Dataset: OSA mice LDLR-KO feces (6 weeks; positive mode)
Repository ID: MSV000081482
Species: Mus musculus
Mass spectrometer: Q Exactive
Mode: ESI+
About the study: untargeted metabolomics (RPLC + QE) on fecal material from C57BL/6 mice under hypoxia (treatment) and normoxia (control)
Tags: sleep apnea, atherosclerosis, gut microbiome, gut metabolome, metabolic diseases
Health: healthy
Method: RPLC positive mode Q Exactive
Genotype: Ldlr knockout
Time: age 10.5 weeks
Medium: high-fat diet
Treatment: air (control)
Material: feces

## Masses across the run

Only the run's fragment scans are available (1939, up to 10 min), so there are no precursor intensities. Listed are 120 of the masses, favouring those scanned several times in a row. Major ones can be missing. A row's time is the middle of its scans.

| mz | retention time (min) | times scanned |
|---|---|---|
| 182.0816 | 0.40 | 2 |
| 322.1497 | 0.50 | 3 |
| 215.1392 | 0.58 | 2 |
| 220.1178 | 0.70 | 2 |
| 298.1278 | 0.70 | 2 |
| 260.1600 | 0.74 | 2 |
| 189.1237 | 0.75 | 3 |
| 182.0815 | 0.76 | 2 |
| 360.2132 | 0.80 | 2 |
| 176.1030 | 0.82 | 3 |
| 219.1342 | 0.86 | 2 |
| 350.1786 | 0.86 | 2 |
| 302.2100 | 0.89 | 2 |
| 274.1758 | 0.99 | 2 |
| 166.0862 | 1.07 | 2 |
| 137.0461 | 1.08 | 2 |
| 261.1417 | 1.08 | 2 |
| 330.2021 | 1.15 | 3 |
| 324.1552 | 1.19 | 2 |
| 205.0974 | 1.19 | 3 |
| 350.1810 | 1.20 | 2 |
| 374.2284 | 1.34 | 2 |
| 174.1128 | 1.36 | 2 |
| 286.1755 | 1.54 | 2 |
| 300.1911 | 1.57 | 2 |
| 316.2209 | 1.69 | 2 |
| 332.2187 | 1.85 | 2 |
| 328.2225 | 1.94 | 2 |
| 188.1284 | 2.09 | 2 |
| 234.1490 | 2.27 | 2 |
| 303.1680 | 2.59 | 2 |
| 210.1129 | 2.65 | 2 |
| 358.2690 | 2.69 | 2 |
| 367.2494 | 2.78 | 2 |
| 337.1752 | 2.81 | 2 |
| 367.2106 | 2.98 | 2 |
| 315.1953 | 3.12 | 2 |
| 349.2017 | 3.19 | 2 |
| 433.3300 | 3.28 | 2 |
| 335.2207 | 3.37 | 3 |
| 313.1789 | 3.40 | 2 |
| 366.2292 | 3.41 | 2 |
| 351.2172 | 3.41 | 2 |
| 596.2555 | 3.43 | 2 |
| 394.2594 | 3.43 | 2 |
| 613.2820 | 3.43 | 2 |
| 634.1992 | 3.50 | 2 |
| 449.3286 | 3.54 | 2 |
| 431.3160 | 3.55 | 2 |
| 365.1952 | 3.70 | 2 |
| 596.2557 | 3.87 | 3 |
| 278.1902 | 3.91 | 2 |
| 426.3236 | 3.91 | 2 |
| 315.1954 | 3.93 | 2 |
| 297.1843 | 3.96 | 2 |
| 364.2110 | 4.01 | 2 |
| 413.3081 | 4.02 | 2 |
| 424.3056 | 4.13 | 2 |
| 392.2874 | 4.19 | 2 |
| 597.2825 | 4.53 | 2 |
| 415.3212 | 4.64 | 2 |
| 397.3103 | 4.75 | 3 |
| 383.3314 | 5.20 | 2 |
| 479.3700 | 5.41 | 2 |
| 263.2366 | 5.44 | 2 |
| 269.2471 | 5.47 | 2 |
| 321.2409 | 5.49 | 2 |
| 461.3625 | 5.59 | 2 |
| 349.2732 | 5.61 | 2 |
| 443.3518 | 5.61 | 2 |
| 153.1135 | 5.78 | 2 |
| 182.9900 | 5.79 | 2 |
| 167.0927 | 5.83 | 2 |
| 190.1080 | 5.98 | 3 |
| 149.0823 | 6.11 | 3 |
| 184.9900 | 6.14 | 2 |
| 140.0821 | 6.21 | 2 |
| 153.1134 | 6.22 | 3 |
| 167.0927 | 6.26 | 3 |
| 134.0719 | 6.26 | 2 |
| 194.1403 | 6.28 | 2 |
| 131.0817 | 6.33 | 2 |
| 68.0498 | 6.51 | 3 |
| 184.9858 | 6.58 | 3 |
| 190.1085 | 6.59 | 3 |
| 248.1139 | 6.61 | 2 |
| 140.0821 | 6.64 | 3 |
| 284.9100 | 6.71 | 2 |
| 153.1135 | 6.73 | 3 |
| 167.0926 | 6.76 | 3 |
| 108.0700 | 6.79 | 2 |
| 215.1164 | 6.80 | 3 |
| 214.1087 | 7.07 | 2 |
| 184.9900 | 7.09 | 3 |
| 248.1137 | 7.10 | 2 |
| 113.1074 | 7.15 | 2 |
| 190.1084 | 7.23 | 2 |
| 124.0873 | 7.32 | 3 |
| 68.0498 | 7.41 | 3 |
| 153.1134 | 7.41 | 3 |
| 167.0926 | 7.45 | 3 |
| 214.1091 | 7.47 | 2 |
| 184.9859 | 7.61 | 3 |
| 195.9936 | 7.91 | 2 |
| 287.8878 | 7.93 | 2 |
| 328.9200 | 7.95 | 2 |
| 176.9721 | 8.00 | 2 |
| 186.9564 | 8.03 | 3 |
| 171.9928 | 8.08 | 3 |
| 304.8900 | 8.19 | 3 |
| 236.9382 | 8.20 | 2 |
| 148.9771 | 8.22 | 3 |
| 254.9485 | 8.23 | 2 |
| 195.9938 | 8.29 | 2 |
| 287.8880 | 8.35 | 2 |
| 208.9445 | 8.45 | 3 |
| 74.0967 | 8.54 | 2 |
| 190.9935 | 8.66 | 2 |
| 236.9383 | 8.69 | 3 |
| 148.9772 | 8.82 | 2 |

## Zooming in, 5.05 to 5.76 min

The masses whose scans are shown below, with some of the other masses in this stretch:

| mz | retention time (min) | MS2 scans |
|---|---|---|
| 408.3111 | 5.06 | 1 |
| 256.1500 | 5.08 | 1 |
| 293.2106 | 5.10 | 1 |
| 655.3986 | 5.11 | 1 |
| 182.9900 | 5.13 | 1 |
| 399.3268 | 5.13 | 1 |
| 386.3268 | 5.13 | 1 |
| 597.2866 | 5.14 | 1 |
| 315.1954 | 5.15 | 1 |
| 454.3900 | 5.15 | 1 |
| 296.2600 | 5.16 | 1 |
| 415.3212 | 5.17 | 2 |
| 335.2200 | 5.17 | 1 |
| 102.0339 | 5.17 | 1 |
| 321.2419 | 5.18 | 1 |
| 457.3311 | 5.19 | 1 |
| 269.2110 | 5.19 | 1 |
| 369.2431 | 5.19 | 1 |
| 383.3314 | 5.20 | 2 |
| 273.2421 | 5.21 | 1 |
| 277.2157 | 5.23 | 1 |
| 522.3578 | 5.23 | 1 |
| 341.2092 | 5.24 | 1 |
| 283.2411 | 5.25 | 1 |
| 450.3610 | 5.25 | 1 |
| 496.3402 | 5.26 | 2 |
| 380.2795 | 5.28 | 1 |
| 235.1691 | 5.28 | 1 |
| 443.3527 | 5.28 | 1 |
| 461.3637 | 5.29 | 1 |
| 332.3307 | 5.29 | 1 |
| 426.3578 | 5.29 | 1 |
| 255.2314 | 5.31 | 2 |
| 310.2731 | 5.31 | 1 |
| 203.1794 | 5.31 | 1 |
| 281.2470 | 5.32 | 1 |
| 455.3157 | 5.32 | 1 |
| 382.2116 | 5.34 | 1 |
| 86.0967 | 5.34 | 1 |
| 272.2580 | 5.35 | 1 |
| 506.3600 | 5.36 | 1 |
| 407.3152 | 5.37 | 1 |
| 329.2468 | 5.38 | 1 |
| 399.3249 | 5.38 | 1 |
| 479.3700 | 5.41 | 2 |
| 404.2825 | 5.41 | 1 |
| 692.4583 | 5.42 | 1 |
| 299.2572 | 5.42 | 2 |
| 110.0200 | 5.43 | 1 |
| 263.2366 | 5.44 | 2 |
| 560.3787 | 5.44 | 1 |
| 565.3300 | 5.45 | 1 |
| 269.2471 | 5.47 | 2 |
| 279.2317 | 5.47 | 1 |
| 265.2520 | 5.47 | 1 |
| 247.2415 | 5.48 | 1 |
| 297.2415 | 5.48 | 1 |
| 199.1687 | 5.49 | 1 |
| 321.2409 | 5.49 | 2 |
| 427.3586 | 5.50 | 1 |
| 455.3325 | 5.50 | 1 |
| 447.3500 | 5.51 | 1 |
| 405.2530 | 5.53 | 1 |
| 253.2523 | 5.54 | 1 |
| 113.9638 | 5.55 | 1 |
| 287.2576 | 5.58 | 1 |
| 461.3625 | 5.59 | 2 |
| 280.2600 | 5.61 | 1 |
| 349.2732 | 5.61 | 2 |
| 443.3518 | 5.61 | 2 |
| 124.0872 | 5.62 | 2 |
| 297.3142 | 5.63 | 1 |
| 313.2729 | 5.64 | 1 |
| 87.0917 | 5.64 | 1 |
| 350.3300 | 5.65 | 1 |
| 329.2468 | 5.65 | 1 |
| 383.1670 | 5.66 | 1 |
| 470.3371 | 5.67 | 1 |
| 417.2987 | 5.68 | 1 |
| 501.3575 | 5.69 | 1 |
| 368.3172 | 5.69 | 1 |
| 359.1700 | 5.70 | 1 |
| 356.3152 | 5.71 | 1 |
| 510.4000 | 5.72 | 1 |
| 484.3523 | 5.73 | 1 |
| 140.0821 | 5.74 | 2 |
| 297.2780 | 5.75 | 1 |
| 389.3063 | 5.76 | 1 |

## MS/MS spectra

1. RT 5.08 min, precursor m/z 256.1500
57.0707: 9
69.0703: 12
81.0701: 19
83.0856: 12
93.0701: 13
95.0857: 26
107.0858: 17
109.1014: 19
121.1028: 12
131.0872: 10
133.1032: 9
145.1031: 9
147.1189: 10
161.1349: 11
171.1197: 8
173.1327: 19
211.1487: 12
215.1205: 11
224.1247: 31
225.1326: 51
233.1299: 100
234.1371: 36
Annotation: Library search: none. No confident formula. Losses from the precursor: CH4O to 224.1247. By mass alone: 109.1014 C8H13+, 107.0858 C8H11+, 93.0701 C7H9+, 81.0701 C6H9+, 69.0703 C5H9+, 57.0707 C4H9+.

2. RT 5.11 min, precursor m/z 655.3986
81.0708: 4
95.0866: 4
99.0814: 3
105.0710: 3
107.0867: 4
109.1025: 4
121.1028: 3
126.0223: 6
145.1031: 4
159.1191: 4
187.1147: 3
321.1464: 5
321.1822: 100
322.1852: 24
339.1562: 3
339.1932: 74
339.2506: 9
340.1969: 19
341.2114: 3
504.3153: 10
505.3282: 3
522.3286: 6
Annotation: Best ion formula, uncertain: C40H56NaO6+.
Assigned peaks: m/z 321.1822 C20H26NaO2+ | m/z 339.1932 C20H28NaO3+ | m/z 339.2506 C18H36NaO4+

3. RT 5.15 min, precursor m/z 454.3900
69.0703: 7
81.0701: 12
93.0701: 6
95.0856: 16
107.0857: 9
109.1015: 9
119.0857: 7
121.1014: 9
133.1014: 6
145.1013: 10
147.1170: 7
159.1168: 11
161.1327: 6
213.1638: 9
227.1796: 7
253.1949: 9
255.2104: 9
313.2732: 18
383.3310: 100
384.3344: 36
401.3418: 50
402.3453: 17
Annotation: [M+NH4]+ of C27H48O4; a weak lead is 5beta-cholestane-3alpha,7alpha,12alpha,26-tetrol, CC(CO)CCCC(C)C1CCC2C3C(O)CC4CC(O)CCC4(C)C3CC(O)C12C or something close to it. Class: Steroids and steroid derivatives.
Ranked candidates for C27H48O4 [M+NH4]+: 5beta-cholestane-3alpha,7alpha,12alpha,26-tetrol, CC(CO)CCCC(C)C1CCC2C3C(O)CC4CC(O)CCC4(C)C3CC(O)C12C (11%) | not listed (89%)
Assigned peaks: m/z 69.0703 C5H9+ | m/z 81.0701 C6H9+ | m/z 93.0701 C7H9+ | m/z 95.0856 C7H11+ | m/z 107.0857 C8H11+ | m/z 109.1015 C8H13+ | m/z 119.0857 C9H11+ | m/z 121.1014 C9H13+ | m/z 133.1014 C10H13+ | m/z 145.1013 C11H13+ | m/z 147.1170 C11H15+ | m/z 159.1168 C12H15+ | m/z 161.1327 C12H17+ | m/z 213.1638 C16H21+ | m/z 227.1796 C17H23+ | m/z 313.2732 C19H37O3+ | m/z 383.3310 C27H43O+ | m/z 401.3418 C27H45O2+ (2 H2O + NH3 lost)

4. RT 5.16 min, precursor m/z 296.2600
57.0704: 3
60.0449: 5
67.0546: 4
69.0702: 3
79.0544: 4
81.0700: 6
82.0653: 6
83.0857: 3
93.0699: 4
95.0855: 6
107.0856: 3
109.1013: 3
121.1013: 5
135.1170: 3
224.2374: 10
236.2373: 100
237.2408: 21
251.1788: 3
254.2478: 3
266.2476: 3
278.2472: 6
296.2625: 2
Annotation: Probably Cer 18:1;O2, C18H35NO3, as [M+H-H2O]+.
Assigned peaks: m/z 60.0449 C2H6NO+ | m/z 67.0546 C5H7+ | m/z 81.0700 C6H9+ | m/z 82.0653 C5H8N+ | m/z 95.0855 C7H11+ | m/z 121.1013 C9H13+ | m/z 224.2374 C15H30N+ (C3H4O2 lost) | m/z 236.2373 C16H30N+ (C2H4O2 lost) | m/z 278.2472 C18H32NO+ (H2O lost)

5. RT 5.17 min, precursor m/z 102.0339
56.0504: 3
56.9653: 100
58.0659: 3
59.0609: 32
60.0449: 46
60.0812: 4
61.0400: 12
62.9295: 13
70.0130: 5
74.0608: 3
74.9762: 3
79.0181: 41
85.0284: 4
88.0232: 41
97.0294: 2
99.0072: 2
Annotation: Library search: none. No confident formula.

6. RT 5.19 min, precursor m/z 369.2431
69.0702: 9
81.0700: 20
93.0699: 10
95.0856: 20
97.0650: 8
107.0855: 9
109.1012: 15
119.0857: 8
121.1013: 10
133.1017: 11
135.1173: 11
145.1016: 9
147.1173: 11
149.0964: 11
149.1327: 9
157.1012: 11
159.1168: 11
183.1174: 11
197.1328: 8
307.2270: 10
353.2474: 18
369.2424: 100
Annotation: Best ion formula, uncertain: C24H33O3+.
Assigned peaks: m/z 69.0702 C5H9+ | m/z 81.0700 C6H9+ | m/z 93.0699 C7H9+ | m/z 95.0856 C7H11+ | m/z 97.0650 C6H9O+ | m/z 107.0855 C8H11+ | m/z 109.1012 C8H13+ | m/z 119.0857 C9H11+ | m/z 121.1013 C9H13+ | m/z 133.1017 C10H13+ | m/z 135.1173 C10H15+ | m/z 145.1016 C11H13+ | m/z 147.1173 C11H15+ | m/z 149.0964 C10H13O+ | m/z 149.1327 C11H17+ | m/z 157.1012 C12H13+ | m/z 159.1168 C12H15+ | m/z 183.1174 C14H15+ | m/z 197.1328 C15H17+ | m/z 369.2424 precursor

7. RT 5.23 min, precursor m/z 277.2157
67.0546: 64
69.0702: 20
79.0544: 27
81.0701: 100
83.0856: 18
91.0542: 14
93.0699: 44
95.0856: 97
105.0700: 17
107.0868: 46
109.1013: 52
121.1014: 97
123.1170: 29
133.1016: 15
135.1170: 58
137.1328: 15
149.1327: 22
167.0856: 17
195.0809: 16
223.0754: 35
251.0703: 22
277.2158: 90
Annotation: Best ion formula, uncertain: C16H30NaO2+. This ion alone may not settle the call.
Assigned peaks: m/z 67.0546 C5H7+ | m/z 69.0702 C5H9+ | m/z 79.0544 C6H7+ | m/z 81.0701 C6H9+ | m/z 83.0856 C6H11+ | m/z 91.0542 C7H7+ | m/z 93.0699 C7H9+ | m/z 95.0856 C7H11+ | m/z 105.0700 C8H9+ | m/z 109.1013 C8H13+ | m/z 121.1014 C9H13+ | m/z 123.1170 C9H15+ | m/z 133.1016 C10H13+ | m/z 135.1170 C10H15+ | m/z 137.1328 C10H17+ | m/z 149.1327 C11H17+ | m/z 277.2158 precursor

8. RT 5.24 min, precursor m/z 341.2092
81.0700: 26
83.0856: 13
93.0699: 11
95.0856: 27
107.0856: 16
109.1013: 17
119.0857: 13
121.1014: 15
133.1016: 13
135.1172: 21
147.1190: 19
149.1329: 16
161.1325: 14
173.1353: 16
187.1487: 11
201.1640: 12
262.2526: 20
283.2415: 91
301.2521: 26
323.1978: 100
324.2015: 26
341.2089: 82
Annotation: Likely formula C20H30O3 ([M+Na]+, ion C20H30NaO3+). A better scan would help confirm this.
Ranked candidates for C20H30O3 [M+Na]+: 12-Hydroxyabietic acid, CC(C)C1=CC2=CCC3C(C)(C(=O)O)CCCC3(C)C2CC1O (5%) | (Ent-7alpha)-7-Hydroxy-8(14),15-pimaradien-19-oic acid, C=CC1(C)C=C2C(O)CC3C(C)(C(=O)O)CCCC3(C)C2CC1 (5%) | not listed (90%)
Assigned peaks: m/z 81.0700 C6H9+ | m/z 83.0856 C6H11+ | m/z 93.0699 C7H9+ | m/z 95.0856 C7H11+ | m/z 107.0856 C8H11+ | m/z 109.1013 C8H13+ | m/z 119.0857 C9H11+ | m/z 121.1014 C9H13+ | m/z 133.1016 C10H13+ | m/z 135.1172 C10H15+ | m/z 149.1329 C11H17+ | m/z 161.1325 C12H17+ | m/z 187.1487 C14H19+ | m/z 201.1640 C15H21+ | m/z 323.1978 C20H28NaO2+ (H2O lost) | m/z 341.2089 precursor

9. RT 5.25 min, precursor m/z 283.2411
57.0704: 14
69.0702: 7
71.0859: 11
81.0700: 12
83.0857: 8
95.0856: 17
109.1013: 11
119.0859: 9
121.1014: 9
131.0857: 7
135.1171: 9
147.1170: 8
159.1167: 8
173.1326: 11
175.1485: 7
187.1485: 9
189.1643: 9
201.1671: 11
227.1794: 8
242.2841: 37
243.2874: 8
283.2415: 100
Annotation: Composition C21H31+; not identified further. This ion alone may not settle the call.
Assigned peaks: m/z 57.0704 C4H9+ | m/z 69.0702 C5H9+ | m/z 71.0859 C5H11+ | m/z 81.0700 C6H9+ | m/z 83.0857 C6H11+ | m/z 95.0856 C7H11+ | m/z 109.1013 C8H13+ | m/z 119.0859 C9H11+ | m/z 121.1014 C9H13+ | m/z 131.0857 C10H11+ | m/z 135.1171 C10H15+ | m/z 147.1170 C11H15+ | m/z 159.1167 C12H15+ | m/z 173.1326 C13H17+ | m/z 175.1485 C13H19+ | m/z 187.1485 C14H19+ (C7H12 lost) | m/z 189.1643 C14H21+ (C7H10 lost) | m/z 227.1794 C17H23+ (C4H8 lost) | m/z 283.2415 precursor

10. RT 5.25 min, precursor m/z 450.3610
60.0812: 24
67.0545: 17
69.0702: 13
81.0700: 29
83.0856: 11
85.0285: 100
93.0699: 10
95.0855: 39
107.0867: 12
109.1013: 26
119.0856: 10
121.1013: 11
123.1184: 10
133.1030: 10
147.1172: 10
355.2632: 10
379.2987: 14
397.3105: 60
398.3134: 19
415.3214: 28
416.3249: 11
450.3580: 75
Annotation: Likely formula C27H48NO4 ([M]+, ion C27H48NO4+). Class: Fatty Acyls.
Assigned peaks: m/z 60.0812 C3H10N+ | m/z 67.0545 C5H7+ | m/z 69.0702 C5H9+ | m/z 81.0700 C6H9+ | m/z 83.0856 C6H11+ | m/z 85.0285 C4H5O2+ | m/z 93.0699 C7H9+ | m/z 95.0855 C7H11+ | m/z 107.0867 C8H11+ | m/z 109.1013 C8H13+ | m/z 119.0856 C9H11+ | m/z 121.1013 C9H13+ | m/z 147.1172 C11H15+ | m/z 355.2632 C24H35O2+ | m/z 379.2987 C27H39O+ | m/z 397.3105 C27H41O2+ (2 H2O + NH3 lost) | m/z 415.3214 C27H43O3+ (H2O + NH3 lost) | m/z 450.3580 precursor

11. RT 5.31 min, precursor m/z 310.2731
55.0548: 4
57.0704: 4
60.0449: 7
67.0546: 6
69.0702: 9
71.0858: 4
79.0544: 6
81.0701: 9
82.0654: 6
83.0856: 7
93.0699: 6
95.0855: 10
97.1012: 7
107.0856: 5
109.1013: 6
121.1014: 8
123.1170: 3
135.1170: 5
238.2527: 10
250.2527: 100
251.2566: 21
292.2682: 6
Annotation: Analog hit: Cer 20:1;O2 | [M+H-H2O]+ | delta -14.0157 | -CH2. (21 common, 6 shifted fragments) That gives C19H36NO2+. Treat the relationship as a lead only.
Assigned peaks: m/z 55.0548 C4H7+ | m/z 57.0704 C4H9+ | m/z 60.0449 C2H6NO+ | m/z 67.0546 C5H7+ | m/z 69.0702 C5H9+ | m/z 71.0858 C5H11+ | m/z 79.0544 C6H7+ | m/z 81.0701 C6H9+ | m/z 82.0654 C5H8N+ | m/z 83.0856 C6H11+ | m/z 93.0699 C7H9+ | m/z 95.0855 C7H11+ | m/z 97.1012 C7H13+ | m/z 107.0856 C8H11+ | m/z 109.1013 C8H13+ | m/z 121.1014 C9H13+ | m/z 123.1170 C9H15+ | m/z 135.1170 C10H15+ | m/z 238.2527 C16H32N+ (C3H4O2 lost) | m/z 250.2527 C17H32N+ (C2H4O2 lost)

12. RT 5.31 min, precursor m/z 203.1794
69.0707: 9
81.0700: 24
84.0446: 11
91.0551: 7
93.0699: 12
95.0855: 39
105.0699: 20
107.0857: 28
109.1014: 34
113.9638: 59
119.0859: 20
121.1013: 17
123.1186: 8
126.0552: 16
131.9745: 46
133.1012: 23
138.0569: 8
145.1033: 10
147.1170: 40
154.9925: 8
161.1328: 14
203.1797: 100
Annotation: Composition C15H23+; not identified further.
Assigned peaks: m/z 69.0707 C5H9+ | m/z 81.0700 C6H9+ | m/z 91.0551 C7H7+ | m/z 93.0699 C7H9+ | m/z 95.0855 C7H11+ | m/z 105.0699 C8H9+ (C7H14 lost) | m/z 107.0857 C8H11+ (C7H12 lost) | m/z 109.1014 C8H13+ (C7H10 lost) | m/z 119.0859 C9H11+ (C6H12 lost) | m/z 121.1013 C9H13+ (C6H10 lost) | m/z 133.1012 C10H13+ (C5H10 lost) | m/z 147.1170 C11H15+ (C4H8 lost) | m/z 161.1328 C12H17+ (C3H6 lost) | m/z 203.1797 precursor

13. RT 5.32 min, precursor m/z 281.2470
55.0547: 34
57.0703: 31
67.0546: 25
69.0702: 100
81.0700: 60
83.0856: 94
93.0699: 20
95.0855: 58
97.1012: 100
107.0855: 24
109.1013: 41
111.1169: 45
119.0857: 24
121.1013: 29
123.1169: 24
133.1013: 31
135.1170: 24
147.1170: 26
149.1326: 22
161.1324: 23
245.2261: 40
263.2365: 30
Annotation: Composition C18H33O2+; not identified further. Class: Fatty Acyls.
Assigned peaks: m/z 55.0547 C4H7+ | m/z 57.0703 C4H9+ | m/z 67.0546 C5H7+ | m/z 69.0702 C5H9+ | m/z 81.0700 C6H9+ | m/z 83.0856 C6H11+ | m/z 93.0699 C7H9+ | m/z 95.0855 C7H11+ | m/z 97.1012 C7H13+ | m/z 107.0855 C8H11+ | m/z 109.1013 C8H13+ | m/z 111.1169 C8H15+ | m/z 119.0857 C9H11+ | m/z 121.1013 C9H13+ | m/z 123.1169 C9H15+ | m/z 133.1013 C10H13+ | m/z 135.1170 C10H15+ | m/z 147.1170 C11H15+ | m/z 149.1326 C11H17+ | m/z 245.2261 C18H29+ (2 H2O lost) | m/z 263.2365 C18H31O+ (H2O lost)

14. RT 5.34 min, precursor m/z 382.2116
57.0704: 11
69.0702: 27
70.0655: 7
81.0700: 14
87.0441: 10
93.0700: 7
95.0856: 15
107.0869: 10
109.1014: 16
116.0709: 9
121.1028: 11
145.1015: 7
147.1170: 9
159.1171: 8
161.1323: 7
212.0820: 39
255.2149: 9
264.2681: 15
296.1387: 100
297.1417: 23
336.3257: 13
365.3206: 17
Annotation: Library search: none. Tentative formulas, best first: C22H28N3O3+ 0.41. By mass alone: 161.1323 C12H17+, 159.1171 C12H15+, 147.1170 C11H15+, 145.1015 C11H13+, 116.0709 C5H10NO2+, 109.1014 C8H13+, 95.0856 C7H11+, 93.0700 C7H9+, 87.0441 C4H7O2+, 81.0700 C6H9+, 70.0655 C4H8N+, 69.0702 C5H9+, 57.0704 C4H9+.

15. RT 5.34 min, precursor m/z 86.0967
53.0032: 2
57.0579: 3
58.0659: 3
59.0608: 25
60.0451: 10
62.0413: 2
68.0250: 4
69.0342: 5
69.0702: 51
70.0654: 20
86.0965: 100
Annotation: Likely formula C5H11N ([M+H]+, ion C5H12N+).
Ranked candidates for C5H11N [M+H]+: Cyclopentylamine, NC1CCCC1 (38%) | Piperidine, C1CCNCC1 (11%) | not listed (51%)
Assigned peaks: m/z 58.0659 C3H8N+ (C2H4 lost) | m/z 69.0702 C5H9+ (NH3 lost) | m/z 70.0654 C4H8N+ (CH4 lost) | m/z 86.0965 precursor

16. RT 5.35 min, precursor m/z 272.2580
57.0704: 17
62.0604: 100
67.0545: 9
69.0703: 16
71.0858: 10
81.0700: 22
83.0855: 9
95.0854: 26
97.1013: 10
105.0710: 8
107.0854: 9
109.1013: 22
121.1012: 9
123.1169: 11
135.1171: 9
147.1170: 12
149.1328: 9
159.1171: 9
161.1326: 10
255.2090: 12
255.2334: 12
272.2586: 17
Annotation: Lipid: NAE 14:0 (C16H33NO2, [M+H]+).
Assigned peaks: m/z 57.0704 C4H9+ | m/z 62.0604 C2H8NO+ | m/z 67.0545 C5H7+ | m/z 69.0703 C5H9+ | m/z 71.0858 C5H11+ | m/z 81.0700 C6H9+ | m/z 83.0855 C6H11+ | m/z 95.0854 C7H11+ | m/z 97.1013 C7H13+ | m/z 105.0710 C8H9+ | m/z 107.0854 C8H11+ | m/z 109.1013 C8H13+ | m/z 121.1012 C9H13+ | m/z 123.1169 C9H15+ | m/z 135.1171 C10H15+ | m/z 147.1170 C11H15+ | m/z 149.1328 C11H17+ | m/z 255.2334 C16H31O2+ (NH3 lost) | m/z 272.2586 precursor

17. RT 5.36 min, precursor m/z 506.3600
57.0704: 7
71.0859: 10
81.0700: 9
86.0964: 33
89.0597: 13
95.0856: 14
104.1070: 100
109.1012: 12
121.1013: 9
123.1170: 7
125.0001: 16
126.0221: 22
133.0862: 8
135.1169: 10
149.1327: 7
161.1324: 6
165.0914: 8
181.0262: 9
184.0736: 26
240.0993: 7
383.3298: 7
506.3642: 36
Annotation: Probably LPC O-18:2, C26H52NO6P, as [M+H]+.
Assigned peaks: m/z 57.0704 C4H9+ | m/z 71.0859 C5H11+ | m/z 81.0700 C6H9+ | m/z 86.0964 C5H12N+ | m/z 95.0856 C7H11+ | m/z 104.1070 C5H14NO+ | m/z 109.1012 C8H13+ | m/z 121.1013 C9H13+ | m/z 123.1170 C9H15+ | m/z 125.0001 C2H6O4P+ | m/z 135.1169 C10H15+ | m/z 149.1327 C11H17+ | m/z 161.1324 C12H17+ | m/z 165.0914 C10H13O2+ | m/z 181.0262 C5H10O5P+ | m/z 184.0736 C5H15NO4P+ | m/z 240.0993 C8H19NO5P+ | m/z 506.3642 precursor

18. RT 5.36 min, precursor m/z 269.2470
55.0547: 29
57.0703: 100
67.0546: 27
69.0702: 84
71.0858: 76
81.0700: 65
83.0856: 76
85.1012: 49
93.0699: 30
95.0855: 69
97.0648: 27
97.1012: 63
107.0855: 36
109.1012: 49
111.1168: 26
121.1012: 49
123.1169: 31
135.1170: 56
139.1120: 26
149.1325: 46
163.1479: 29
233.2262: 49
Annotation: Composition C17H33O2+; not identified further. Class: Fatty Acyls.
Ranked candidates for C17H34O3 [M+H-H2O]+: methyl 7-hydroxyhexadecanoate, CCCCCCCCCC(O)CCCCCC(=O)OC (7%) | methyl 10-hydroxyhexadecanoate, CCCCCCC(O)CCCCCCCCC(=O)OC (7%) | methyl 8-hydroxyhexadecanoate, CCCCCCCCC(O)CCCCCCC(=O)OC (6%) | methyl 6-hydroxyhexadecanoate, CCCCCCCCCCC(O)CCCCC(=O)OC (5%) | methyl 9-hydroxyhexadecanoate, CCCCCCCC(O)CCCCCCCC(=O)OC (3%) | not listed (72%)
Assigned peaks: m/z 55.0547 C4H7+ | m/z 57.0703 C4H9+ | m/z 67.0546 C5H7+ | m/z 69.0702 C5H9+ | m/z 71.0858 C5H11+ | m/z 81.0700 C6H9+ | m/z 83.0856 C6H11+ | m/z 85.1012 C6H13+ | m/z 93.0699 C7H9+ | m/z 95.0855 C7H11+ | m/z 97.0648 C6H9O+ | m/z 97.1012 C7H13+ | m/z 107.0855 C8H11+ | m/z 109.1012 C8H13+ | m/z 111.1168 C8H15+ | m/z 121.1012 C9H13+ | m/z 123.1169 C9H15+ | m/z 135.1170 C10H15+ | m/z 139.1120 C9H15O+ | m/z 233.2262 C17H29+ (2 H2O lost)

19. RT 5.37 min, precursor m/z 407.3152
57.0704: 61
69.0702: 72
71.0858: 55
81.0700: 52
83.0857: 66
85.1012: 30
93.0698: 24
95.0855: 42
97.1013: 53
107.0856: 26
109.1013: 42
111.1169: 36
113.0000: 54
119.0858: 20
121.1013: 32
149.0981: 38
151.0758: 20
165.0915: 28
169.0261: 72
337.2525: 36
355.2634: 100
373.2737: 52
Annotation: [M+H]+ of C25H42O4; probably Methyl Deoxycholate, COC(=O)CCC(C)C1CCC2C3CCC4CC(O)CCC4(C)C3CC(O)C12C or a near isomer. Class: Steroids and steroid derivatives. A better scan would help confirm this.
Ranked candidates for C25H42O4 [M+H]+: Methyl Deoxycholate, COC(=O)CCC(C)C1CCC2C3CCC4CC(O)CCC4(C)C3CC(O)C12C (35%) | COC(=O)CCC(C)C1CCC2C3C(O)CC4CC(O)CCC4(C)C3CCC12C (11%) | COC(=O)CCC(C)C1CCC2C3CC(O)C4CC(O)CCC4(C)C3CCC12C (4%) | COC(=O)CCC(C)C1CCC2C3CCC4CC(O)CC(O)C4(C)C3CCC12C (3%) | COC(=O)CCC(C)C1CCC2C3C(O)CC4CCCCC4(C)C3CC(O)C12C (3%) | not listed (44%)
Assigned peaks: m/z 57.0704 C4H9+ | m/z 69.0702 C5H9+ | m/z 71.0858 C5H11+ | m/z 81.0700 C6H9+ | m/z 83.0857 C6H11+ | m/z 85.1012 C6H13+ | m/z 93.0698 C7H9+ | m/z 95.0855 C7H11+ | m/z 97.1013 C7H13+ | m/z 107.0856 C8H11+ | m/z 109.1013 C8H13+ | m/z 111.1169 C8H15+ | m/z 119.0858 C9H11+ | m/z 121.1013 C9H13+ | m/z 151.0758 C9H11O2+ | m/z 165.0915 C10H13O2+ | m/z 337.2525 C24H33O+ | m/z 355.2634 C24H35O2+ | m/z 373.2737 C24H37O3+

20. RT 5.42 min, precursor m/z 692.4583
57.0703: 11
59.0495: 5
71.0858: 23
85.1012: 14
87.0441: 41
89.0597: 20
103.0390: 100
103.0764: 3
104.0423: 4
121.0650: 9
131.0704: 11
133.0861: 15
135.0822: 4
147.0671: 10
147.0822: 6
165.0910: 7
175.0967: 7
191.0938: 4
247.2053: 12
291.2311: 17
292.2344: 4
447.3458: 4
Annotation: [M+NH4]+ of C35H62O12; a weak lead is CCCCCCCCCc1ccc(OCCOCCOCCOCCOCCOCCOCCOCCOCCOCC(=O)O)cc1 or something close to it.
Ranked candidates for C35H62O12 [M+NH4]+: CCCCCCCCCc1ccc(OCCOCCOCCOCCOCCOCCOCCOCCOCCOCC(=O)O)cc1 (42%) | CCC(C)CCC(CC)c1ccc(OCCOCCOCCOCCOCCOCCOCCOCCOCCOCC(=O)O)cc1 (6%) | not listed (52%)
Assigned peaks: m/z 57.0703 C4H9+ | m/z 59.0495 C3H7O+ | m/z 71.0858 C5H11+ | m/z 85.1012 C6H13+ | m/z 87.0441 C4H7O2+ | m/z 89.0597 C4H9O2+ | m/z 103.0390 C4H7O3+ | m/z 121.0650 C8H9O+ | m/z 131.0704 C6H11O3+ | m/z 133.0861 C6H13O3+ | m/z 165.0910 C10H13O2+ | m/z 175.0967 C8H15O4+ | m/z 247.2053 C17H27O+ | m/z 291.2311 C19H31O2+

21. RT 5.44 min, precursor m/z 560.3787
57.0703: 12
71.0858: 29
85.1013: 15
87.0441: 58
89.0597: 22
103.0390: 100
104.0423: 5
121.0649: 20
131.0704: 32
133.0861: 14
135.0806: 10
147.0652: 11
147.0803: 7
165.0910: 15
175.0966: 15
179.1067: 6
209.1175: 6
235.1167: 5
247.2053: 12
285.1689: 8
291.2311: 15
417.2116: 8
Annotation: [M+NH4]+ of C29H50O9; a weak lead is CCCCCCCCCc1ccc(OCCOCCOCCOCCOCCOCCOCC(=O)O)cc1 or something close to it.
Ranked candidates for C29H50O9 [M+NH4]+: CCCCCCCCCc1ccc(OCCOCCOCCOCCOCCOCCOCC(=O)O)cc1 (36%) | CCC(C)CCC(CC)c1ccc(OCCOCCOCCOCCOCCOCCOCC(=O)O)cc1 (8%) | not listed (56%)
Assigned peaks: m/z 57.0703 C4H9+ | m/z 71.0858 C5H11+ | m/z 85.1013 C6H13+ | m/z 87.0441 C4H7O2+ | m/z 89.0597 C4H9O2+ | m/z 103.0390 C4H7O3+ | m/z 121.0649 C8H9O+ | m/z 131.0704 C6H11O3+ | m/z 133.0861 C6H13O3+ | m/z 135.0806 C9H11O+ | m/z 147.0652 C6H11O4+ | m/z 147.0803 C10H11O+ | m/z 165.0910 C10H13O2+ | m/z 175.0966 C8H15O4+ | m/z 179.1067 C11H15O2+ | m/z 209.1175 C12H17O3+ | m/z 235.1167 C10H19O6+ | m/z 247.2053 C17H27O+ | m/z 285.1689 C15H25O5+ | m/z 291.2311 C19H31O2+ | m/z 417.2116 C20H33O9+

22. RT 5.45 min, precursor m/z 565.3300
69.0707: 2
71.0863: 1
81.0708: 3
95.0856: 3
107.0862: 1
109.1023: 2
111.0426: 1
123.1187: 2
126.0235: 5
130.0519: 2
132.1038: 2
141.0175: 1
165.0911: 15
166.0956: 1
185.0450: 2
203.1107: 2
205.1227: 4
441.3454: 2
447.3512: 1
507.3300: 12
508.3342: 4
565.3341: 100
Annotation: Comes out with scan 21, and the two masses fit one molecule, C29H50O9, as [M+NH4]+ there and [M+Na]+ here. [M+Na]+ of C29H50O9; a weak lead is CCCCCCCCCc1ccc(OCCOCCOCCOCCOCCOCCOCC(=O)O)cc1 or something close to it. This ion alone may not settle the call.
Assigned peaks: m/z 69.0707 C5H9+ | m/z 71.0863 C5H11+ | m/z 81.0708 C6H9+ | m/z 95.0856 C7H11+ | m/z 107.0862 C8H11+ | m/z 109.1023 C8H13+ | m/z 111.0426 C4H8NaO2+ | m/z 141.0175 C6H5O4+ | m/z 165.0911 C10H13O2+ | m/z 185.0450 C8H9O5+ | m/z 205.1227 C13H17O2+ | m/z 565.3341 precursor

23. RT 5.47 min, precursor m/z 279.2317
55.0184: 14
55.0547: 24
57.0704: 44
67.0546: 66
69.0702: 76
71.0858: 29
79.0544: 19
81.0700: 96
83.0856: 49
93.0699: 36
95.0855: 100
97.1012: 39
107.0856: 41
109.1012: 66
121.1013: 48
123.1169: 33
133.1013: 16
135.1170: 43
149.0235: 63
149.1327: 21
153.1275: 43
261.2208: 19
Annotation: Composition C18H31O2+; not identified further. Class: Fatty Acyls. A better scan would help confirm this.
Assigned peaks: m/z 55.0184 C3H3O+ | m/z 55.0547 C4H7+ | m/z 57.0704 C4H9+ | m/z 67.0546 C5H7+ | m/z 69.0702 C5H9+ | m/z 71.0858 C5H11+ | m/z 79.0544 C6H7+ | m/z 81.0700 C6H9+ | m/z 83.0856 C6H11+ | m/z 93.0699 C7H9+ | m/z 95.0855 C7H11+ | m/z 97.1012 C7H13+ | m/z 107.0856 C8H11+ | m/z 109.1012 C8H13+ | m/z 121.1013 C9H13+ | m/z 123.1169 C9H15+ | m/z 133.1013 C10H13+ | m/z 135.1170 C10H15+ | m/z 149.1327 C11H17+ | m/z 153.1275 C10H17O+ | m/z 261.2208 C18H29O+ (H2O lost)

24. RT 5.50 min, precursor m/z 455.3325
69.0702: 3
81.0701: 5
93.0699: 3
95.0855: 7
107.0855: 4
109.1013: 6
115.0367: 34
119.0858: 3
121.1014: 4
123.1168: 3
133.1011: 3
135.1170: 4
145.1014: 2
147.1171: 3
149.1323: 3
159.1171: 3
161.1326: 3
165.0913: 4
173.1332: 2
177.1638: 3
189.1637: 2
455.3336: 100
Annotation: Best ion formula, uncertain: C24H48NaO6+. A better scan would help confirm this.
Assigned peaks: m/z 69.0702 C5H9+ | m/z 81.0701 C6H9+ | m/z 93.0699 C7H9+ | m/z 95.0855 C7H11+ | m/z 107.0855 C8H11+ | m/z 109.1013 C8H13+ | m/z 115.0367 C3H8NaO3+ | m/z 119.0858 C9H11+ | m/z 121.1014 C9H13+ | m/z 123.1168 C9H15+ | m/z 133.1011 C10H13+ | m/z 135.1170 C10H15+ | m/z 145.1014 C11H13+ | m/z 147.1171 C11H15+ | m/z 149.1323 C11H17+ | m/z 159.1171 C12H15+ | m/z 161.1326 C12H17+ | m/z 165.0913 C10H13O2+ | m/z 173.1332 C13H17+ | m/z 177.1638 C13H21+ | m/z 189.1637 C14H21+ | m/z 455.3336 precursor

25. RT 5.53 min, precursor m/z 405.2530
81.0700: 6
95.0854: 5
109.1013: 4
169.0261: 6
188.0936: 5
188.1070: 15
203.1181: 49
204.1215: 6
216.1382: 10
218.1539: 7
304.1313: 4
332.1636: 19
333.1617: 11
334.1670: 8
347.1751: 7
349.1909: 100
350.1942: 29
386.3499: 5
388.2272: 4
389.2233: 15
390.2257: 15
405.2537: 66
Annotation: Likely formula C26H32N2O2 ([M+H]+, ion C26H33N2O2+). A better scan would help confirm this.
Assigned peaks: m/z 81.0700 C6H9+ | m/z 95.0854 C7H11+ | m/z 188.1070 C12H14NO+ | m/z 203.1181 C12H15N2O+ | m/z 216.1382 C14H18NO+ | m/z 218.1539 C14H20NO+ | m/z 332.1636 C22H22NO2+ (C4H11N lost) | m/z 333.1617 C21H21N2O2+ (C5H12 lost) | m/z 347.1751 C22H23N2O2+ (C4H10 lost) | m/z 349.1909 C22H25N2O2+ (C4H8 lost) | m/z 388.2272 C26H30NO2+ (NH3 lost) | m/z 389.2233 C25H29N2O2+ (CH4 lost) | m/z 405.2537 precursor

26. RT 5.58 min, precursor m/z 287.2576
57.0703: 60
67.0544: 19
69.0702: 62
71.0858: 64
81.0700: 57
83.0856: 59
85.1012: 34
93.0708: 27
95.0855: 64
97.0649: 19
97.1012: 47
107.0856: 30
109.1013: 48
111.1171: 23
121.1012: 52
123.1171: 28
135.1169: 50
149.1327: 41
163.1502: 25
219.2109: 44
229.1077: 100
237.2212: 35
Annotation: Likely formula C17H34O3 ([M+H]+, ion C17H35O3+). Class: Fatty Acyls.
Ranked candidates for C17H34O3 [M+H]+: methyl 10-hydroxyhexadecanoate, CCCCCCC(O)CCCCCCCCC(=O)OC (5%) | methyl 9-hydroxyhexadecanoate, CCCCCCCC(O)CCCCCCCC(=O)OC (5%) | Methyl 16-hydroxyhexadecanoate, COC(=O)CCCCCCCCCCCCCCCO (4%) | methyl 8-hydroxyhexadecanoate, CCCCCCCCC(O)CCCCCCC(=O)OC (3%) | methyl 7-hydroxyhexadecanoate, CCCCCCCCCC(O)CCCCCC(=O)OC (3%) | not listed (80%)
Assigned peaks: m/z 57.0703 C4H9+ | m/z 67.0544 C5H7+ | m/z 69.0702 C5H9+ | m/z 71.0858 C5H11+ | m/z 81.0700 C6H9+ | m/z 83.0856 C6H11+ | m/z 85.1012 C6H13+ | m/z 93.0708 C7H9+ | m/z 95.0855 C7H11+ | m/z 97.0649 C6H9O+ | m/z 97.1012 C7H13+ | m/z 107.0856 C8H11+ | m/z 109.1013 C8H13+ | m/z 111.1171 C8H15+ | m/z 121.1012 C9H13+ | m/z 123.1171 C9H15+ | m/z 135.1169 C10H15+ | m/z 149.1327 C11H17+ | m/z 219.2109 C16H27+ | m/z 237.2212 C16H29O+

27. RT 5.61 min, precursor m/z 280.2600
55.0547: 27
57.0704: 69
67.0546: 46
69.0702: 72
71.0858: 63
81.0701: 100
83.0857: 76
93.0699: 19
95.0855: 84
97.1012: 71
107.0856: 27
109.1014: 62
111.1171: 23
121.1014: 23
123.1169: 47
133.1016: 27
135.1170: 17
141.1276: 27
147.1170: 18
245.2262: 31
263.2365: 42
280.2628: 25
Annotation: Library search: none. No confident formula. By mass alone: 71.0858 C5H11+, 69.0702 C5H9+, 67.0546 C5H7+, 57.0704 C4H9+, 55.0547 C4H7+.

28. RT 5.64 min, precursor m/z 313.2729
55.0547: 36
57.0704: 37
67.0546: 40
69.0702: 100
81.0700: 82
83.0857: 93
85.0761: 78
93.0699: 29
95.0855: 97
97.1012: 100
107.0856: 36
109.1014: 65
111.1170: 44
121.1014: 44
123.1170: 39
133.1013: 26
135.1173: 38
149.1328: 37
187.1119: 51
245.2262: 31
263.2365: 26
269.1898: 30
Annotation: Likely formula C19H36O3 ([M+H]+, ion C19H37O3+). Class: Fatty Acyls.
Assigned peaks: m/z 55.0547 C4H7+ | m/z 57.0704 C4H9+ | m/z 67.0546 C5H7+ | m/z 69.0702 C5H9+ | m/z 81.0700 C6H9+ | m/z 83.0857 C6H11+ | m/z 93.0699 C7H9+ | m/z 95.0855 C7H11+ | m/z 97.1012 C7H13+ | m/z 107.0856 C8H11+ | m/z 109.1014 C8H13+ | m/z 111.1170 C8H15+ | m/z 121.1014 C9H13+ | m/z 123.1170 C9H15+ | m/z 133.1013 C10H13+ | m/z 135.1173 C10H15+ | m/z 149.1328 C11H17+ | m/z 245.2262 C18H29+ | m/z 263.2365 C18H31O+

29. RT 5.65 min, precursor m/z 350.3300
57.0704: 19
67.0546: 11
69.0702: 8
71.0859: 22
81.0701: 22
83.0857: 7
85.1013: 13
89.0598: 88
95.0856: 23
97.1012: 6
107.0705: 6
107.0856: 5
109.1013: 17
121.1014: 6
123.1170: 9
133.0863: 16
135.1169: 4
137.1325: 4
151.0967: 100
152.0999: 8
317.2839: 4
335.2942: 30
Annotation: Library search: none. No confident formula. By mass alone: 123.1170 C9H15+, 121.1014 C9H13+, 109.1013 C8H13+, 107.0705 C4H11O3+, 97.1012 C7H13+, 95.0856 C7H11+, 89.0598 C4H9O2+, 85.1013 C6H13+, 83.0857 C6H11+, 81.0701 C6H9+, 71.0859 C5H11+, 69.0702 C5H9+, 67.0546 C5H7+, 57.0704 C4H9+. Possible markers: 89.0598 (polyethylene glycol unit).

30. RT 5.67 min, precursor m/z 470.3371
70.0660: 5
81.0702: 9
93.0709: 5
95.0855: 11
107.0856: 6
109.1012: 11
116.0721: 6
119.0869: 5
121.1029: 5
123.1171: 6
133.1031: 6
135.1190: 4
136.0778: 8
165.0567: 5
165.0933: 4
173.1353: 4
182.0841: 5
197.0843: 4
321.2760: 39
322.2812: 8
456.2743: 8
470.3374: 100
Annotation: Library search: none. No confident formula. By mass alone: 123.1171 C9H15+, 109.1012 C8H13+, 107.0856 C8H11+, 95.0855 C7H11+, 93.0709 C7H9+, 81.0702 C6H9+, 70.0660 C4H8N+.

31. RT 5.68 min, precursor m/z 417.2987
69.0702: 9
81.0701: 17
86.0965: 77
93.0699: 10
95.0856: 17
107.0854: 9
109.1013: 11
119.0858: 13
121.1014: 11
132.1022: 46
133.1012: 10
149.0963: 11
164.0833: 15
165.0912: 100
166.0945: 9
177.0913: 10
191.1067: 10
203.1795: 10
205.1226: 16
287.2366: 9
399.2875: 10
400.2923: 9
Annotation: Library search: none. Tentative formulas, best first: C21H41N2O6+ 0.16. Losses from the precursor: H2O to 399.2875. By mass alone: 133.1012 C10H13+, 121.1014 C9H13+, 119.0858 C9H11+, 109.1013 C8H13+, 107.0854 C8H11+, 95.0856 C7H11+, 93.0699 C7H9+, 86.0965 C5H12N+, 81.0701 C6H9+, 69.0702 C5H9+. Possible markers: 86.0965 (leucine or isoleucine immonium).

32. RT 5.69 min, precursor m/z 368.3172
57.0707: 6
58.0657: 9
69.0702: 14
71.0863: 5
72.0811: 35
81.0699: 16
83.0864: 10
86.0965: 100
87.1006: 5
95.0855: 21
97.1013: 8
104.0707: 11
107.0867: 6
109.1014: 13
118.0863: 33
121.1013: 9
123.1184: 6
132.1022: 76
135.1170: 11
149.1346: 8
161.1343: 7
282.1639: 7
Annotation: [M+H]+ of C22H41NO3. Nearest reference: FA 16:1 amide of leucine; the fit is partial. Double-bond position and branching are not determined.
Assigned peaks: m/z 57.0707 C4H9+ | m/z 58.0657 C3H8N+ | m/z 69.0702 C5H9+ | m/z 71.0863 C5H11+ | m/z 72.0811 C4H10N+ | m/z 81.0699 C6H9+ | m/z 83.0864 C6H11+ | m/z 86.0965 C5H12N+ | m/z 95.0855 C7H11+ | m/z 97.1013 C7H13+ | m/z 104.0707 C4H10NO2+ | m/z 107.0867 C8H11+ | m/z 109.1014 C8H13+ | m/z 121.1013 C9H13+ | m/z 132.1022 C6H14NO2+ | m/z 135.1170 C10H15+

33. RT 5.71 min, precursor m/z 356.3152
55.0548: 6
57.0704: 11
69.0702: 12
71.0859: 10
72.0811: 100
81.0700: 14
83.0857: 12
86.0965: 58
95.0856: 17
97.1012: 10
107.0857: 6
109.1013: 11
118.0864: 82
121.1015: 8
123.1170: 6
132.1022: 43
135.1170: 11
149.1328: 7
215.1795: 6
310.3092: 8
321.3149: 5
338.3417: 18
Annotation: Likely formula C21H41NO3 ([M+H]+, ion C21H42NO3+). Class: Carboxylic acids and derivatives.
Assigned peaks: m/z 55.0548 C4H7+ | m/z 57.0704 C4H9+ | m/z 69.0702 C5H9+ | m/z 71.0859 C5H11+ | m/z 72.0811 C4H10N+ | m/z 81.0700 C6H9+ | m/z 83.0857 C6H11+ | m/z 86.0965 C5H12N+ | m/z 95.0856 C7H11+ | m/z 97.1012 C7H13+ | m/z 107.0857 C8H11+ | m/z 109.1013 C8H13+ | m/z 118.0864 C5H12NO2+ | m/z 121.1015 C9H13+ | m/z 123.1170 C9H15+ | m/z 132.1022 C6H14NO2+ | m/z 135.1170 C10H15+ | m/z 149.1328 C11H17+ | m/z 310.3092 C20H40NO+ (CH2O2 lost)

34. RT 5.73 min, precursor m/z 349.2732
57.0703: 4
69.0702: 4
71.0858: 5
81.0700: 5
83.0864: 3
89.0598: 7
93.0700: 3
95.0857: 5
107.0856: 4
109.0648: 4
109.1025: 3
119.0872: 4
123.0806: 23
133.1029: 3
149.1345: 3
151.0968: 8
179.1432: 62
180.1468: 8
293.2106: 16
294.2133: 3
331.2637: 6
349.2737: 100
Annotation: Best ion formula, uncertain: C22H37O3+.
Ranked candidates for C22H36O3 [M+H]+: CCCC=Cc1oc(CCCCCCCCCCC(=O)O)c(C)c1C (9%) | 12,15-Epoxy-13,14-dimethyleicosa-10,12,14-trienoic acid, CCCCCc1oc(C=CCCCCCCCCC(=O)O)c(C)c1C (7%) | not listed (84%)
Assigned peaks: m/z 57.0703 C4H9+ | m/z 69.0702 C5H9+ | m/z 71.0858 C5H11+ | m/z 81.0700 C6H9+ | m/z 83.0864 C6H11+ | m/z 93.0700 C7H9+ | m/z 95.0857 C7H11+ | m/z 107.0856 C8H11+ | m/z 109.0648 C7H9O+ | m/z 109.1025 C8H13+ | m/z 123.0806 C8H11O+ | m/z 179.1432 C12H19O+ | m/z 293.2106 C18H29O3+ (C4H8 lost) | m/z 331.2637 C22H35O2+ (H2O lost) | m/z 349.2737 precursor

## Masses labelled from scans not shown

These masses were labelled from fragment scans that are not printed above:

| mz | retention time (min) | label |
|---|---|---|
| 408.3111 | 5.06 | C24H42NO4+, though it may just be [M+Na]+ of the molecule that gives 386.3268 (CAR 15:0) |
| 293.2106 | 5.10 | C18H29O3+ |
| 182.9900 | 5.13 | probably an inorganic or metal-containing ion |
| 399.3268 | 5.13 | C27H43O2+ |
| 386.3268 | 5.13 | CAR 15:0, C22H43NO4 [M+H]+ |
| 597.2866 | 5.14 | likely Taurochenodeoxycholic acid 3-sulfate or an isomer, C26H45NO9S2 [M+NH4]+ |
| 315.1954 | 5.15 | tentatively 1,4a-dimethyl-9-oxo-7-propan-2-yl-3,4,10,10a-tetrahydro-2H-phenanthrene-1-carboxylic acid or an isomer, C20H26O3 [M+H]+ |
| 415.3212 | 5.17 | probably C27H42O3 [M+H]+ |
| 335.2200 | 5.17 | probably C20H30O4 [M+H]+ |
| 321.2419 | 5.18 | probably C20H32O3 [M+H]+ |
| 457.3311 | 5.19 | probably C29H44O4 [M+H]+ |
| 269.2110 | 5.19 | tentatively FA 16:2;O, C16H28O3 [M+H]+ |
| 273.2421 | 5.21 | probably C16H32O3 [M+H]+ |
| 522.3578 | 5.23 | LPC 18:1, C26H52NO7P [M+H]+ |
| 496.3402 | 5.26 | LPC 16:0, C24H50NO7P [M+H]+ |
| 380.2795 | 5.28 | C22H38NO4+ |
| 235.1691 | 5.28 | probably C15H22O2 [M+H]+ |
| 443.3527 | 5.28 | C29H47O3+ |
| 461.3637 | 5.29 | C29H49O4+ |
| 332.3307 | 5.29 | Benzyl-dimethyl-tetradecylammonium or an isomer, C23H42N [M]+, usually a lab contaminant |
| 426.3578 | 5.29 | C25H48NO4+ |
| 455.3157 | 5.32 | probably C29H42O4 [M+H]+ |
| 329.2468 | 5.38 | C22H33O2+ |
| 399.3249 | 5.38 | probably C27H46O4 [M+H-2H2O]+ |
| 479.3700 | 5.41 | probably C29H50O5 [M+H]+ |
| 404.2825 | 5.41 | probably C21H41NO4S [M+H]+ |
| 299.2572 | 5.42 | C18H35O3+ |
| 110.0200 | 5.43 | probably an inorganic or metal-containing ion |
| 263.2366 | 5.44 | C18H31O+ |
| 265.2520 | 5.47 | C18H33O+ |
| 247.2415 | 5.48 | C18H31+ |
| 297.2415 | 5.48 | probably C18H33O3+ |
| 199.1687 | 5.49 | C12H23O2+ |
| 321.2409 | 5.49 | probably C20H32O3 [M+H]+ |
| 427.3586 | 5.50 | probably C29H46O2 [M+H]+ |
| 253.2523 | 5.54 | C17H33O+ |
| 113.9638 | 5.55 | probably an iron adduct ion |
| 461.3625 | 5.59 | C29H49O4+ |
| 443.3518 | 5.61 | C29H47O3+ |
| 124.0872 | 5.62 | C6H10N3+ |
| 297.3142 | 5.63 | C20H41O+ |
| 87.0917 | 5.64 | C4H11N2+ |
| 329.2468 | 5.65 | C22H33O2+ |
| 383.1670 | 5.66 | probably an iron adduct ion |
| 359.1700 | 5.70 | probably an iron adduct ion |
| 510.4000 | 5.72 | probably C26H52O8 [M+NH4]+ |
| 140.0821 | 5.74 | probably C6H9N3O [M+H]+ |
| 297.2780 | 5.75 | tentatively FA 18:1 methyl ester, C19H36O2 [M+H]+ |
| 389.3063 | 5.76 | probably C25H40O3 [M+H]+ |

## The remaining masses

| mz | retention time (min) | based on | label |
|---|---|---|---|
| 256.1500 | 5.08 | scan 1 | no label |
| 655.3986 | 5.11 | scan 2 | tentatively C40H56NaO6+ |
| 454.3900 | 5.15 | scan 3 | tentatively 5beta-cholestane-3alpha,7alpha,12alpha,26-tetrol or an isomer, C27H48O4 [M+NH4]+ |
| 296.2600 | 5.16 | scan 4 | likely Cer 18:1;O2, C18H35NO3 [M+H-H2O]+ |
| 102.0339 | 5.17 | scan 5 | no label |
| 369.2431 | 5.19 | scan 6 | tentatively C24H33O3+ |
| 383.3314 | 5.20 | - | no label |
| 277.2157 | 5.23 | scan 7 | tentatively C16H30NaO2+ |
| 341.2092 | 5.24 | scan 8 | probably C20H30O3 [M+Na]+ |
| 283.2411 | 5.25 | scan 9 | probably C21H31+ |
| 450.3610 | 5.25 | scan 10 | probably C27H48NO4 [M]+ |
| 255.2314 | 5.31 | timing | probably [M+H-NH3]+ of the molecule that gives 272.2580 (NAE 14:0) |
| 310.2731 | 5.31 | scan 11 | C19H36NO2+ |
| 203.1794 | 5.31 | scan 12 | C15H23+ |
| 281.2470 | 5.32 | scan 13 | C18H33O2+ |
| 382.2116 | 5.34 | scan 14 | no label |
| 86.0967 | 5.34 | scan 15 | probably C5H11N [M+H]+ |
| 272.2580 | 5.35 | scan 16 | NAE 14:0, C16H33NO2 [M+H]+ |
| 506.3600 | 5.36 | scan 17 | likely LPC O-18:2, C26H52NO6P [M+H]+ |
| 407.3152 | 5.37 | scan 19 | likely Methyl Deoxycholate or an isomer, C25H42O4 [M+H]+ |
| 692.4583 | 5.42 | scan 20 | tentatively CCCCCCCCCc1ccc(OCCOCCOCCOCCOCCOCCOCCOCCOCCOCC(=O)O)cc1 or an isomer, C35H62O12 [M+NH4]+, usually a lab contaminant |
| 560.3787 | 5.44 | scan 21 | tentatively CCCCCCCCCc1ccc(OCCOCCOCCOCCOCCOCCOCC(=O)O)cc1 or an isomer, C29H50O9 [M+NH4]+, usually a lab contaminant |
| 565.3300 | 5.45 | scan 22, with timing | probably [M+Na]+ of the molecule that gives 560.3787 (C29H50O9), usually a lab contaminant |
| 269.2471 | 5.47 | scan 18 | C17H33O2+ |
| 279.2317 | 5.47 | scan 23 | probably C18H31O2+ |
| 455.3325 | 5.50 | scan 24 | tentatively C24H48NaO6+ |
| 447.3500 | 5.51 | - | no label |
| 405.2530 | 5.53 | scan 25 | probably C26H32N2O2 [M+H]+ |
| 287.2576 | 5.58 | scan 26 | probably C17H34O3 [M+H]+ |
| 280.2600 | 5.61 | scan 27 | no label |
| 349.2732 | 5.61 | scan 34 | tentatively C22H37O3+ |
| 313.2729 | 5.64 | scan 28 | probably C19H36O3 [M+H]+ |
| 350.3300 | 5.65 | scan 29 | no label |
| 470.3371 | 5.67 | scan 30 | no label |
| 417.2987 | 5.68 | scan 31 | no label |
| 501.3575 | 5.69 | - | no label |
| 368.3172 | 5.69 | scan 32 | tentatively FA 16:1 amide of leucine or an isomer, C22H41NO3 [M+H]+ |
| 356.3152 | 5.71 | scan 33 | probably C21H41NO3 [M+H]+ |
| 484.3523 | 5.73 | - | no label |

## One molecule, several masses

- At 5.35 min, 2 masses probably come from one molecule, NAE 14:0 (C16H33NO2): 272.2580 [M+H]+ and 255.2314 [M+H-NH3]+.
- At 5.44 min, 2 masses probably come from one molecule, tentatively CCCCCCCCCc1ccc(OCCOCCOCCOCCOCCOCCOCC(=O)O)cc1 or an isomer (C29H50O9), usually a lab contaminant: 560.3787 [M+NH4]+ and 565.3300 [M+Na]+.